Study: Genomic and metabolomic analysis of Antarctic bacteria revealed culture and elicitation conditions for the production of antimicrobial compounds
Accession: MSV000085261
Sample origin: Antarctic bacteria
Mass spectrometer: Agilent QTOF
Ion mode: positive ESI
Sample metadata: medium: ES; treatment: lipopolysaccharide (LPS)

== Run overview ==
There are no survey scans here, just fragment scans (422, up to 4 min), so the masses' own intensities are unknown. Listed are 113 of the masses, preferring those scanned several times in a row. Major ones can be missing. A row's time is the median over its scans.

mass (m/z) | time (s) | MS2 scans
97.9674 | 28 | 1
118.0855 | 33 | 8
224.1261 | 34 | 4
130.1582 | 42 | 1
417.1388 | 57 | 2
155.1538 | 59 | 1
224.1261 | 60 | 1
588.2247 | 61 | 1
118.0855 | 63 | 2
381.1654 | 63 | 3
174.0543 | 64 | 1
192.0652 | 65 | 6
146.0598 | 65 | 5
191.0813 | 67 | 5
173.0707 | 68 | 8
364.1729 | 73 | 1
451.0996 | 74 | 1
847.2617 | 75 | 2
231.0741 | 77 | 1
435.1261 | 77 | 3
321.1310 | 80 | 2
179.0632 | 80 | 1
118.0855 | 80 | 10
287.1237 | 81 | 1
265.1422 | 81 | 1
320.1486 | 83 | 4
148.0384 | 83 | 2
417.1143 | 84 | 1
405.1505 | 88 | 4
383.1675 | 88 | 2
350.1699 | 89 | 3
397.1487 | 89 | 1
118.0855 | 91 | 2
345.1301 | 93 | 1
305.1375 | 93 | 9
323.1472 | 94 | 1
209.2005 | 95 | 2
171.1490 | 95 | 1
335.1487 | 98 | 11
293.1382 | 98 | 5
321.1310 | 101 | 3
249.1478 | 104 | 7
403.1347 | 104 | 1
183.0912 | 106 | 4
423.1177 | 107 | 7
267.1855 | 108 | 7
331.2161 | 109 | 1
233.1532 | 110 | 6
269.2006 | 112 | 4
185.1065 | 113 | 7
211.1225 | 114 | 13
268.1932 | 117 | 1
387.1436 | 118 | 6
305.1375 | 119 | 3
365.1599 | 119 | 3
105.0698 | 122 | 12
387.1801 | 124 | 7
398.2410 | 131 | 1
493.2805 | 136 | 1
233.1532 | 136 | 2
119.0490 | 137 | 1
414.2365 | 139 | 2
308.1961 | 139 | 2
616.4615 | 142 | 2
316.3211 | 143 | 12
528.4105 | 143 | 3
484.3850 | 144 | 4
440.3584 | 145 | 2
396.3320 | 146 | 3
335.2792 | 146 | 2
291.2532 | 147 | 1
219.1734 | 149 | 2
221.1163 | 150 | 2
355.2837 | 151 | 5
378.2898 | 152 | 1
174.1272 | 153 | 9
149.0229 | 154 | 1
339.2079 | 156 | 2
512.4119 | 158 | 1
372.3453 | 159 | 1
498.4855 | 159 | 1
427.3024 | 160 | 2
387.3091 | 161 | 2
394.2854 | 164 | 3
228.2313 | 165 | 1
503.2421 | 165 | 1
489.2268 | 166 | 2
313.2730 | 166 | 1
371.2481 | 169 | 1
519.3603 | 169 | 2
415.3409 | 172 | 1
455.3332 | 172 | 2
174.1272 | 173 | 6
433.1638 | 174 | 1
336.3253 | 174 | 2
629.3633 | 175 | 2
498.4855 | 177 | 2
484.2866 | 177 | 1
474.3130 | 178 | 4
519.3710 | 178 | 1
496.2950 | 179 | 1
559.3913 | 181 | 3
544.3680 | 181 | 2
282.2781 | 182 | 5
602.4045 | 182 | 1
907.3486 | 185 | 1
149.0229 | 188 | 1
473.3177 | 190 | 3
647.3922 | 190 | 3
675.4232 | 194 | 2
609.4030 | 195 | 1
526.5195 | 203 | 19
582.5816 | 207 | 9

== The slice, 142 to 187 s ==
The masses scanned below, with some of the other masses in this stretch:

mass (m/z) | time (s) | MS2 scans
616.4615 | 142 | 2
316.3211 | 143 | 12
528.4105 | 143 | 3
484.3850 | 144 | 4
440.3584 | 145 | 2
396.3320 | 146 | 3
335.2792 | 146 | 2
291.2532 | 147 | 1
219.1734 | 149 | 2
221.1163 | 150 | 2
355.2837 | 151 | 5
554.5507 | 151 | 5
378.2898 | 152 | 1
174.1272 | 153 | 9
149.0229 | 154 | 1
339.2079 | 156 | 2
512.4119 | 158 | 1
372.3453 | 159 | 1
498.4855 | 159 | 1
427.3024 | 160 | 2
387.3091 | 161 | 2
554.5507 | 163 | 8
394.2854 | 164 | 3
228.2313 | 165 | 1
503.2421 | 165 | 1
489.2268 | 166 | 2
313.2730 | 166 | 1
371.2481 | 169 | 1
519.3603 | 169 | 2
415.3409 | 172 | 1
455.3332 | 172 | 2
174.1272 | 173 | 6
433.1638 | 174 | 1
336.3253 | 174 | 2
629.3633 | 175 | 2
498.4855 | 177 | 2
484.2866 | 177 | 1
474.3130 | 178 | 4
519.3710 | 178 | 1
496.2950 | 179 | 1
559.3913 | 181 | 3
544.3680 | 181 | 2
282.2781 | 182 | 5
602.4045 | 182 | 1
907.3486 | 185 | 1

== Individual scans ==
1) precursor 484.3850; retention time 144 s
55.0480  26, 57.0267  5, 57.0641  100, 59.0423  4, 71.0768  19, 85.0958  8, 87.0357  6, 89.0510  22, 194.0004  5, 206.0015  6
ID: Ion formula C24H54NO8+; adduct and structure open. A better scan would help confirm this. Some main peaks are unassigned, so the spectrum may be mixed.

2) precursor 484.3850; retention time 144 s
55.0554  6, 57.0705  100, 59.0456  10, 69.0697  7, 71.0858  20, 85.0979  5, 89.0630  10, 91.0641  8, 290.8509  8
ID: Ion C24H54NO8+, likely [M+NH4]+ of C24H50O8; structure open. Estimated probability 0.89.
Chance of each structure for C24H50O8 [M+NH4]+:
  CCCCCCCCCCOCCOCCOCCOCCOCCOCCOCCO 0.50
  CC(C)CCCCCCCOCCOCCOCCOCCOCCOCCOCCO 0.05
  CCCCCCCCOCCOCCOCCOCCOCCOCCOCCOCC 0.04
  other 0.41
Peaks:
  55.0554 C4H7+
  57.0705 C4H9+
  69.0697 C5H9+
  71.0858 C5H11+

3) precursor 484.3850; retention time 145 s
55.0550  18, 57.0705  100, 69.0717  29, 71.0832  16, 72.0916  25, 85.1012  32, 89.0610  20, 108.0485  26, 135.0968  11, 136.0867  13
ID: [M+NH4]+ of C24H50O8; a weak lead is CCCCCCCCCCOCCOCCOCCOCCOCCOCCOCCO or something close to it. A better scan would help confirm this. Estimated probability 0.54.
Peaks:
  55.0550 C4H7+
  57.0705 C4H9+
  85.1012 C6H13+
  89.0610 C4H9O2+

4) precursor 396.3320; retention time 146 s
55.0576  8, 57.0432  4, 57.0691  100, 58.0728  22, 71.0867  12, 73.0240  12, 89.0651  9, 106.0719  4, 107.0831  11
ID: Ion C20H46NO6+, likely [M+NH4]+ of C20H42O6; structure open. A better scan would help confirm this. Estimated probability 0.71.
Chance of each structure for C20H42O6 [M+NH4]+:
  2-[2-[2-[2-(2-decoxyethoxy)ethoxy]ethoxy]ethoxy]ethanol, CCCCCCCCCCOCCOCCOCCOCCOCCO 0.27
  2-[2-[12-[2-(2-hydroxyethoxy)ethoxy]dodecoxy]ethoxy]ethanol, OCCOCCOCCCCCCCCCCCCOCCOCCO 0.06
  other 0.67
Peaks:
  57.0691 C4H9+
  71.0867 C5H11+

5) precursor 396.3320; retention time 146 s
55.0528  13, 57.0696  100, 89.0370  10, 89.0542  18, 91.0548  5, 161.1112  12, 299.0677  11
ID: Best ion formula, uncertain: C20H46NO6+. Estimated probability 0.68.
Chance of each structure for C20H42O6 [M+NH4]+:
  2-[2-[2-[2-(2-decoxyethoxy)ethoxy]ethoxy]ethoxy]ethanol, CCCCCCCCCCOCCOCCOCCOCCOCCO 0.16
  CCCCC(CC)CCCOCCOCCOCCOCCOCCO 0.06
  CCCCCCC(C)CCOCCOCCOCCOCCOCCO 0.04
  other 0.74
Peaks:
  55.0528 C4H7+
  57.0696 C4H9+
  89.0370 C7H5+
  91.0548 C7H7+

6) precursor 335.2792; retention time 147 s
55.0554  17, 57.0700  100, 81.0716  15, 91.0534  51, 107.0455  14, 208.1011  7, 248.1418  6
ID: Ion C18H39O5+, likely [M+H]+ of C18H38O5; structure open. A better scan would help confirm this. Estimated probability 0.92.
Chance of each structure for C18H38O5 [M+H]+:
  2-[2-[2-(2-decoxyethoxy)ethoxy]ethoxy]ethanol, CCCCCCCCCCOCCOCCOCCOCCO 0.42
  2-[2-[2-[2-(3-methylnonoxy)ethoxy]ethoxy]ethoxy]ethanol, CCCCCCC(C)CCOCCOCCOCCOCCO 0.05
  other 0.53
Peaks:
  55.0554 C4H7+
  57.0700 C4H9+
  91.0534 C7H7+

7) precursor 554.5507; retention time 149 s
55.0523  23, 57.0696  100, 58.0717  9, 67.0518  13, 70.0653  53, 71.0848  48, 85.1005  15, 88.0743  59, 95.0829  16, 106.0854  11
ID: Best ion formula, uncertain: C35H72NO3+. Estimated probability 0.88.
Peaks:
  57.0696 C4H9+
  71.0848 C5H11+
  85.1005 C6H13+

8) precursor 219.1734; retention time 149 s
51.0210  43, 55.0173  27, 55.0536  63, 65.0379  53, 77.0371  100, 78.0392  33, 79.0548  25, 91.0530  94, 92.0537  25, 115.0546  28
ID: Ion C15H23O+, likely [M+H]+ of C15H22O; structure open. Estimated probability 0.90.
Peaks:
  55.0173 C3H3O+
  55.0536 C4H7+
  65.0379 C5H5+
  77.0371 C6H5+
  79.0548 C6H7+
  91.0530 C7H7+
  115.0546 C9H7+

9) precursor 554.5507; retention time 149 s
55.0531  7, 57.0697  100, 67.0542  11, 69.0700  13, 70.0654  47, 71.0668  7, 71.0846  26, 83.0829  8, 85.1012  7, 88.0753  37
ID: Best ion formula, uncertain: C35H72NO3+. Estimated probability 0.88.
Peaks:
  55.0531 C4H7+
  57.0697 C4H9+
  67.0542 C5H7+
  69.0700 C5H9+
  71.0846 C5H11+
  85.1012 C6H13+

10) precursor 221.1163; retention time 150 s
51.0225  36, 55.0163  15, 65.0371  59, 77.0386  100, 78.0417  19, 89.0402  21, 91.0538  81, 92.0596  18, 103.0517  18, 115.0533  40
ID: Ion C13H17O3+, likely [M+H]+ of C13H16O3; structure open. Estimated probability 0.93.
Peaks:
  51.0225 C4H3+
  55.0163 C3H3O+
  65.0371 C5H5+
  77.0386 C6H5+
  91.0538 C7H7+
  115.0533 C9H7+

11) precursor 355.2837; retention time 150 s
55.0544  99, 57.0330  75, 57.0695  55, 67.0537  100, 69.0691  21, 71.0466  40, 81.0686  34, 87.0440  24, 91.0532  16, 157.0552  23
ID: Ion formula C21H39O4+; adduct and structure open. Estimated probability 1.00.
Peaks:
  55.0544 C4H7+
  57.0330 C3H5O+
  57.0695 C4H9+
  67.0537 C5H7+
  69.0691 C5H9+
  81.0686 C6H9+
  87.0440 C4H7O2+
  91.0532 C7H7+

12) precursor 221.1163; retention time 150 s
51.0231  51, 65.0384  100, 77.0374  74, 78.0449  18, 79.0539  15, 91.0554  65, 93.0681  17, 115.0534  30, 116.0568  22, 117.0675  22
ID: Ion C13H17O3+, likely [M+H]+ of C13H16O3; structure open. Estimated probability 0.93.
Peaks:
  51.0231 C4H3+
  65.0384 C5H5+
  77.0374 C6H5+
  79.0539 C6H7+
  91.0554 C7H7+
  93.0681 C7H9+
  115.0534 C9H7+

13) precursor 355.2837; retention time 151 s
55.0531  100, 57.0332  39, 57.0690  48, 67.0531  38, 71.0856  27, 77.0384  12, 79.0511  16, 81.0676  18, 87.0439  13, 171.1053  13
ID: Ion formula C21H39O4+; adduct and structure open. Estimated probability 1.00.
Peaks:
  55.0531 C4H7+
  57.0332 C3H5O+
  57.0690 C4H9+
  67.0531 C5H7+
  71.0856 C5H11+
  77.0384 C6H5+
  87.0439 C4H7O2+

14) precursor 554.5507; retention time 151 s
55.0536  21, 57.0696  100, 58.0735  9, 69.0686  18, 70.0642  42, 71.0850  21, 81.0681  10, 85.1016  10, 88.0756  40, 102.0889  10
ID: Best ion formula, uncertain: C35H72NO3+. Estimated probability 0.88.
Peaks:
  55.0536 C4H7+
  57.0696 C4H9+
  69.0686 C5H9+
  71.0850 C5H11+
  81.0681 C6H9+
  85.1016 C6H13+

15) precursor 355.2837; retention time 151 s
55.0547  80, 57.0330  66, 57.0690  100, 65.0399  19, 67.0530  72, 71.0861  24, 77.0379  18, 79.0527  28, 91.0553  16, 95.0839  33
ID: Ion formula C21H39O4+; adduct and structure open. Estimated probability 1.00.
Peaks:
  55.0547 C4H7+
  57.0330 C3H5O+
  57.0690 C4H9+
  65.0399 C5H5+
  67.0530 C5H7+
  71.0861 C5H11+
  77.0379 C6H5+
  79.0527 C6H7+
  91.0553 C7H7+
  95.0839 C7H11+

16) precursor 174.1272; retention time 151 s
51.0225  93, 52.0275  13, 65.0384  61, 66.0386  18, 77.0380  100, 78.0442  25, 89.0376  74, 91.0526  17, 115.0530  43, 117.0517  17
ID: Ion formula C12H16N+; adduct and structure open. Estimated probability 1.00.
Peaks:
  51.0225 C4H3+
  65.0384 C5H5+
  77.0380 C6H5+ (loss of C6H11N)
  89.0376 C7H5+ (loss of C5H11N)
  91.0526 C7H7+ (loss of C5H9N)
  115.0530 C9H7+ (loss of C3H9N)

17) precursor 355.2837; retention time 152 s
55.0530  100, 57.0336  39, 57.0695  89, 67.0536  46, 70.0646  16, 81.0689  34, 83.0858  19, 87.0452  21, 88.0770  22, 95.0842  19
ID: By mass alone: 88.0770 C4H10NO+, 87.0452 C4H7O2+, 83.0858 C6H11+, 70.0646 C4H8N+, 57.0695 C4H9+, 57.0336 C3H5O+, 55.0530 C4H7+. Possible markers: 70.0646 (proline immonium). No formula scored well. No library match.

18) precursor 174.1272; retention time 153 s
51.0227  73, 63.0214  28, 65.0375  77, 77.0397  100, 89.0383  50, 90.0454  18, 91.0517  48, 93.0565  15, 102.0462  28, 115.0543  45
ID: Ion formula C12H16N+; adduct and structure open. Estimated probability 1.00.
Peaks:
  51.0227 C4H3+
  63.0214 C5H3+
  65.0375 C5H5+
  77.0397 C6H5+ (loss of C6H11N)
  89.0383 C7H5+ (loss of C5H11N)
  115.0543 C9H7+ (loss of C3H9N)

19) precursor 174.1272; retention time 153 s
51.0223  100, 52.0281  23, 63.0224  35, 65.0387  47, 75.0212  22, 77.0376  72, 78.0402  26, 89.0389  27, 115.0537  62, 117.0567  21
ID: [M+H]+ of C12H15N; best candidate, uncertain: 2,2,4-Trimethyl-1,2-dihydroquinoline, CC1=CC(C)(C)Nc2ccccc21. Estimated probability 0.55.
Chance of each structure for C12H15N [M+H]+:
  2,2,4-Trimethyl-1,2-dihydroquinoline, CC1=CC(C)(C)Nc2ccccc21 0.55
  other 0.45
Peaks:
  51.0223 C4H3+
  63.0224 C5H3+
  65.0387 C5H5+
  77.0376 C6H5+ (loss of C6H11N)
  89.0389 C7H5+ (loss of C5H11N)
  115.0537 C9H7+ (loss of C3H9N)

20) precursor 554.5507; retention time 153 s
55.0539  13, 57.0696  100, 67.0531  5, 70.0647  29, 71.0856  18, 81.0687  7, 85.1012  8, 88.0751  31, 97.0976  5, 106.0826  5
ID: Best ion formula, uncertain: C35H72NO3+. Estimated probability 0.88.
Peaks:
  55.0539 C4H7+
  57.0696 C4H9+
  67.0531 C5H7+
  71.0856 C5H11+
  81.0687 C6H9+
  85.1012 C6H13+

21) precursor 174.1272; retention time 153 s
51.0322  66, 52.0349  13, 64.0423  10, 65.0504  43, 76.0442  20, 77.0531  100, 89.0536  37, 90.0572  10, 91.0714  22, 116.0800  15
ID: Ion formula C12H16N+; adduct and structure open. A better scan would help confirm this. Some main peaks are unassigned, so the spectrum may be mixed.

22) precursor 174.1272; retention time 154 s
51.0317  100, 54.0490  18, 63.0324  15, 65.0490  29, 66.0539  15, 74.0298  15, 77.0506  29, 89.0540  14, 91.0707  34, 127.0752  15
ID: Ion formula C12H16N+; adduct and structure open. A better scan would help confirm this. Some main peaks are unassigned, so the spectrum may be mixed.

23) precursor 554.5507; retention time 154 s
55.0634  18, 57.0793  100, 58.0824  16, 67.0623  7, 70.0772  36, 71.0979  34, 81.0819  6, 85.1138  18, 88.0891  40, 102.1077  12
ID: Best ion formula, uncertain: C35H72NO3+. A better scan would help confirm this. Some main peaks are unassigned, so the spectrum may be mixed.

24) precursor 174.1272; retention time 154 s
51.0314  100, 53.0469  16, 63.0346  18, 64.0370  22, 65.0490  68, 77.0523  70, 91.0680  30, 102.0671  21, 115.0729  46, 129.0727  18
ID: Ion formula C12H16N+; adduct and structure open. A better scan would help confirm this. Some main peaks are unassigned, so the spectrum may be mixed.

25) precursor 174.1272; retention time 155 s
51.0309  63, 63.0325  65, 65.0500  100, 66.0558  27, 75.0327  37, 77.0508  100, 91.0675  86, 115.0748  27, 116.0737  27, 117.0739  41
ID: Ion formula C12H16N+; adduct and structure open. A better scan would help confirm this. Some main peaks are unassigned, so the spectrum may be mixed.

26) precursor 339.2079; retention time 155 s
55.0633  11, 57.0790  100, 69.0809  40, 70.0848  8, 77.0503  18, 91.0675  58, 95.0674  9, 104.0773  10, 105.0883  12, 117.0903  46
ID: Best ion formula, uncertain: C21H27N2O2+. A better scan would help confirm this. Some main peaks are unassigned, so the spectrum may be mixed.

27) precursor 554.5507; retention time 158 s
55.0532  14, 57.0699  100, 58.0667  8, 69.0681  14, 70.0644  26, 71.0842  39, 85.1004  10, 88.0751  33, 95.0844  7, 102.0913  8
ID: Best ion formula, uncertain: C35H72NO3+. Estimated probability 0.88.
Peaks:
  55.0532 C4H7+
  57.0699 C4H9+
  69.0681 C5H9+
  71.0842 C5H11+
  85.1004 C6H13+
  95.0844 C7H11+

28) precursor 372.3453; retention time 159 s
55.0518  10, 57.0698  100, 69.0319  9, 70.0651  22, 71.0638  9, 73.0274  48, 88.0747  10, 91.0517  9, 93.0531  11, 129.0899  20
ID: Ion formula C22H46NO3+; adduct and structure open. Estimated probability 0.99. Likely class: Fatty Acyls.
Peaks:
  57.0698 C4H9+
  69.0319 C4H5O+
  70.0651 C4H8N+
  73.0274 C3H5O2+
  88.0747 C4H10NO+
  93.0531 C3H9O3+
  129.0899 C7H13O2+

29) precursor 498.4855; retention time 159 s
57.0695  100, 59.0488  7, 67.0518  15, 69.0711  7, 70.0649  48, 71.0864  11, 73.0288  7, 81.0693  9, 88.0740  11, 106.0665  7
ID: Ion formula C31H64NO3+; adduct and structure open. Estimated probability 0.93.
Peaks:
  57.0695 C4H9+
  59.0488 C3H7O+
  69.0711 C5H9+
  71.0864 C5H11+
  73.0288 C3H5O2+
  81.0693 C6H9+

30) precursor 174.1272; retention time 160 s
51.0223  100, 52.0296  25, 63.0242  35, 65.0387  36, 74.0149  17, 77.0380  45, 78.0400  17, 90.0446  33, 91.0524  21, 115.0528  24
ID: [M+H]+ of C12H15N; best candidate, uncertain: 2,2,4-Trimethyl-1,2-dihydroquinoline, CC1=CC(C)(C)Nc2ccccc21. Estimated probability 0.55.
Chance of each structure for C12H15N [M+H]+:
  2,2,4-Trimethyl-1,2-dihydroquinoline, CC1=CC(C)(C)Nc2ccccc21 0.55
  other 0.45
Peaks:
  51.0223 C4H3+
  63.0242 C5H3+
  65.0387 C5H5+
  77.0380 C6H5+ (loss of C6H11N)
  91.0524 C7H7+ (loss of C5H9N)
  115.0528 C9H7+ (loss of C3H9N)

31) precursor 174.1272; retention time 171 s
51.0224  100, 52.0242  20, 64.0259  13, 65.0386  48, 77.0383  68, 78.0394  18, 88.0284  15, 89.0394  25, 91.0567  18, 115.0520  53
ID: Ion formula C12H16N+; adduct and structure open. Estimated probability 1.00.
Peaks:
  51.0224 C4H3+
  65.0386 C5H5+
  77.0383 C6H5+ (loss of C6H11N)
  89.0394 C7H5+ (loss of C5H11N)

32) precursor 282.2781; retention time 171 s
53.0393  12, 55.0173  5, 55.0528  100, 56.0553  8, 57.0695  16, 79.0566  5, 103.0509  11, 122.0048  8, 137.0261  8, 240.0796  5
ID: Ion formula C18H36NO+; adduct and structure open. Possibly formed in the source. Estimated probability 1.00.
Peaks:
  53.0393 C4H5+
  55.0173 C3H3O+
  55.0528 C4H7+
  57.0695 C4H9+

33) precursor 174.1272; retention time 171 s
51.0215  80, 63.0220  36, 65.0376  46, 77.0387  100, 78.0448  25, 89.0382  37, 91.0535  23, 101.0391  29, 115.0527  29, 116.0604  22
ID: Ion formula C12H16N+; adduct and structure open. Estimated probability 1.00.
Peaks:
  51.0215 C4H3+
  63.0220 C5H3+
  65.0376 C5H5+
  77.0387 C6H5+ (loss of C6H11N)
  89.0382 C7H5+ (loss of C5H11N)
  91.0535 C7H7+ (loss of C5H9N)
  101.0391 C8H5+ (loss of C4H11N)
  115.0527 C9H7+ (loss of C3H9N)

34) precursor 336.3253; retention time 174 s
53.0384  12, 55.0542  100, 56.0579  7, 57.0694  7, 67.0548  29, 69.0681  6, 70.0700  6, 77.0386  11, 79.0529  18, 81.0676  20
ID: Ion formula C22H42NO+; adduct and structure open. Estimated probability 0.94.
Peaks:
  53.0384 C4H5+
  55.0542 C4H7+
  57.0694 C4H9+
  67.0548 C5H7+
  69.0681 C5H9+
  77.0386 C6H5+
  79.0529 C6H7+

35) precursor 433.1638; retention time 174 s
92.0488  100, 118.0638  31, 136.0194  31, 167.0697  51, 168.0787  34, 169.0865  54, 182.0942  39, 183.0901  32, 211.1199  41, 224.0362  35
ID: No formula scored well. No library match.

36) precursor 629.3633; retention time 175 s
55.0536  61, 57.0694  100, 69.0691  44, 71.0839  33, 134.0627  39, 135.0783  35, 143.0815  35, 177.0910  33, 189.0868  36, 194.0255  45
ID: By mass alone: 71.0839 C5H11+, 69.0691 C5H9+, 57.0694 C4H9+, 55.0536 C4H7+. No formula scored well. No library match.

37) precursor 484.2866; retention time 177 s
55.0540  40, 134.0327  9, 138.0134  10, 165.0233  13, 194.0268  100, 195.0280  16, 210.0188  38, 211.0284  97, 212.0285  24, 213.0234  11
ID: By mass alone: 55.0540 C4H7+. No formula scored well. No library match.

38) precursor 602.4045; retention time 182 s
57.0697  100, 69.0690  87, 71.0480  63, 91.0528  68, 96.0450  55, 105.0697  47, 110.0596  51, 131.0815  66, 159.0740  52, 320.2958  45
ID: By mass alone: 105.0697 C8H9+, 69.0690 C5H9+, 57.0697 C4H9+. No formula scored well. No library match.

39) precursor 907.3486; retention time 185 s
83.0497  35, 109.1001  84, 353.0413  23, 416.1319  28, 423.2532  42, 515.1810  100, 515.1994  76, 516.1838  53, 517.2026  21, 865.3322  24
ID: Mass differences fit C2H2O to 865.3322. No formula scored well. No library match.

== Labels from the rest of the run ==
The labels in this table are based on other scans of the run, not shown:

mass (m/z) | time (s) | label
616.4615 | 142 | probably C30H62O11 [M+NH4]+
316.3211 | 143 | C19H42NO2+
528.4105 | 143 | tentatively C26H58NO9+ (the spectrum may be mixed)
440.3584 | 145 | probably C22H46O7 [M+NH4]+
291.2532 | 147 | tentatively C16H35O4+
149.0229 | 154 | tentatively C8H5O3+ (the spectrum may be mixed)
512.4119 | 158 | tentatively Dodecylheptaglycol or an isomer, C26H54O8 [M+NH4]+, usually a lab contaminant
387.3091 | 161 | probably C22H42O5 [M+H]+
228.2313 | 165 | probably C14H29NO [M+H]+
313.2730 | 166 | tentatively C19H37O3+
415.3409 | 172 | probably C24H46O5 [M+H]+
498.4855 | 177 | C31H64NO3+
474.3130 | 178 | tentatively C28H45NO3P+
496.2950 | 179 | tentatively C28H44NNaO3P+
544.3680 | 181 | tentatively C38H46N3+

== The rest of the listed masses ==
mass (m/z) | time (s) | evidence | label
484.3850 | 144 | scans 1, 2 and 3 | tentatively CCCCCCCCCCOCCOCCOCCOCCOCCOCCOCCO or an isomer, C24H50O8 [M+NH4]+, usually a lab contaminant
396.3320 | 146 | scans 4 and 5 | probably C20H42O6 [M+NH4]+
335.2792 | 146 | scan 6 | probably C18H38O5 [M+H]+
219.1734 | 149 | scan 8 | probably C15H22O [M+H]+
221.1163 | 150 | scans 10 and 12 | probably C13H16O3 [M+H]+
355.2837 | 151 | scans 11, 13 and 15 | C21H39O4+
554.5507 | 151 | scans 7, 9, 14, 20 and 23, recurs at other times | tentatively C35H72NO3+ (perhaps background, or a peak's tail)
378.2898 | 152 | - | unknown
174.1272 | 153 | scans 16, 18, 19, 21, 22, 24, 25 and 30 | tentatively 2,2,4-Trimethyl-1,2-dihydroquinoline, C12H15N [M+H]+, usually a lab contaminant
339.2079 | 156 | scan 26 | tentatively C21H27N2O2+ (the spectrum may be mixed)
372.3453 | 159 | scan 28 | C22H46NO3+
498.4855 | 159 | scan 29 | C31H64NO3+
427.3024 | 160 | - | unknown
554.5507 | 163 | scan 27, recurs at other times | tentatively C35H72NO3+ (perhaps background, or a peak's tail)
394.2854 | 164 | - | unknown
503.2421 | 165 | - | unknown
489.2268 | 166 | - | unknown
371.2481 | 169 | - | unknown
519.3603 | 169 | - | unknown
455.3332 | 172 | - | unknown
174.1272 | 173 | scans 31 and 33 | C12H16N+
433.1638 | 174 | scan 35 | unknown
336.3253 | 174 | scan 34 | C22H42NO+
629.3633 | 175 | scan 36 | unknown
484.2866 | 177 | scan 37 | unknown
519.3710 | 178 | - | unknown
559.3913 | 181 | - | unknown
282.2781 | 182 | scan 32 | C18H36NO+
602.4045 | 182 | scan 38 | unknown
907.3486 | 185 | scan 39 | unknown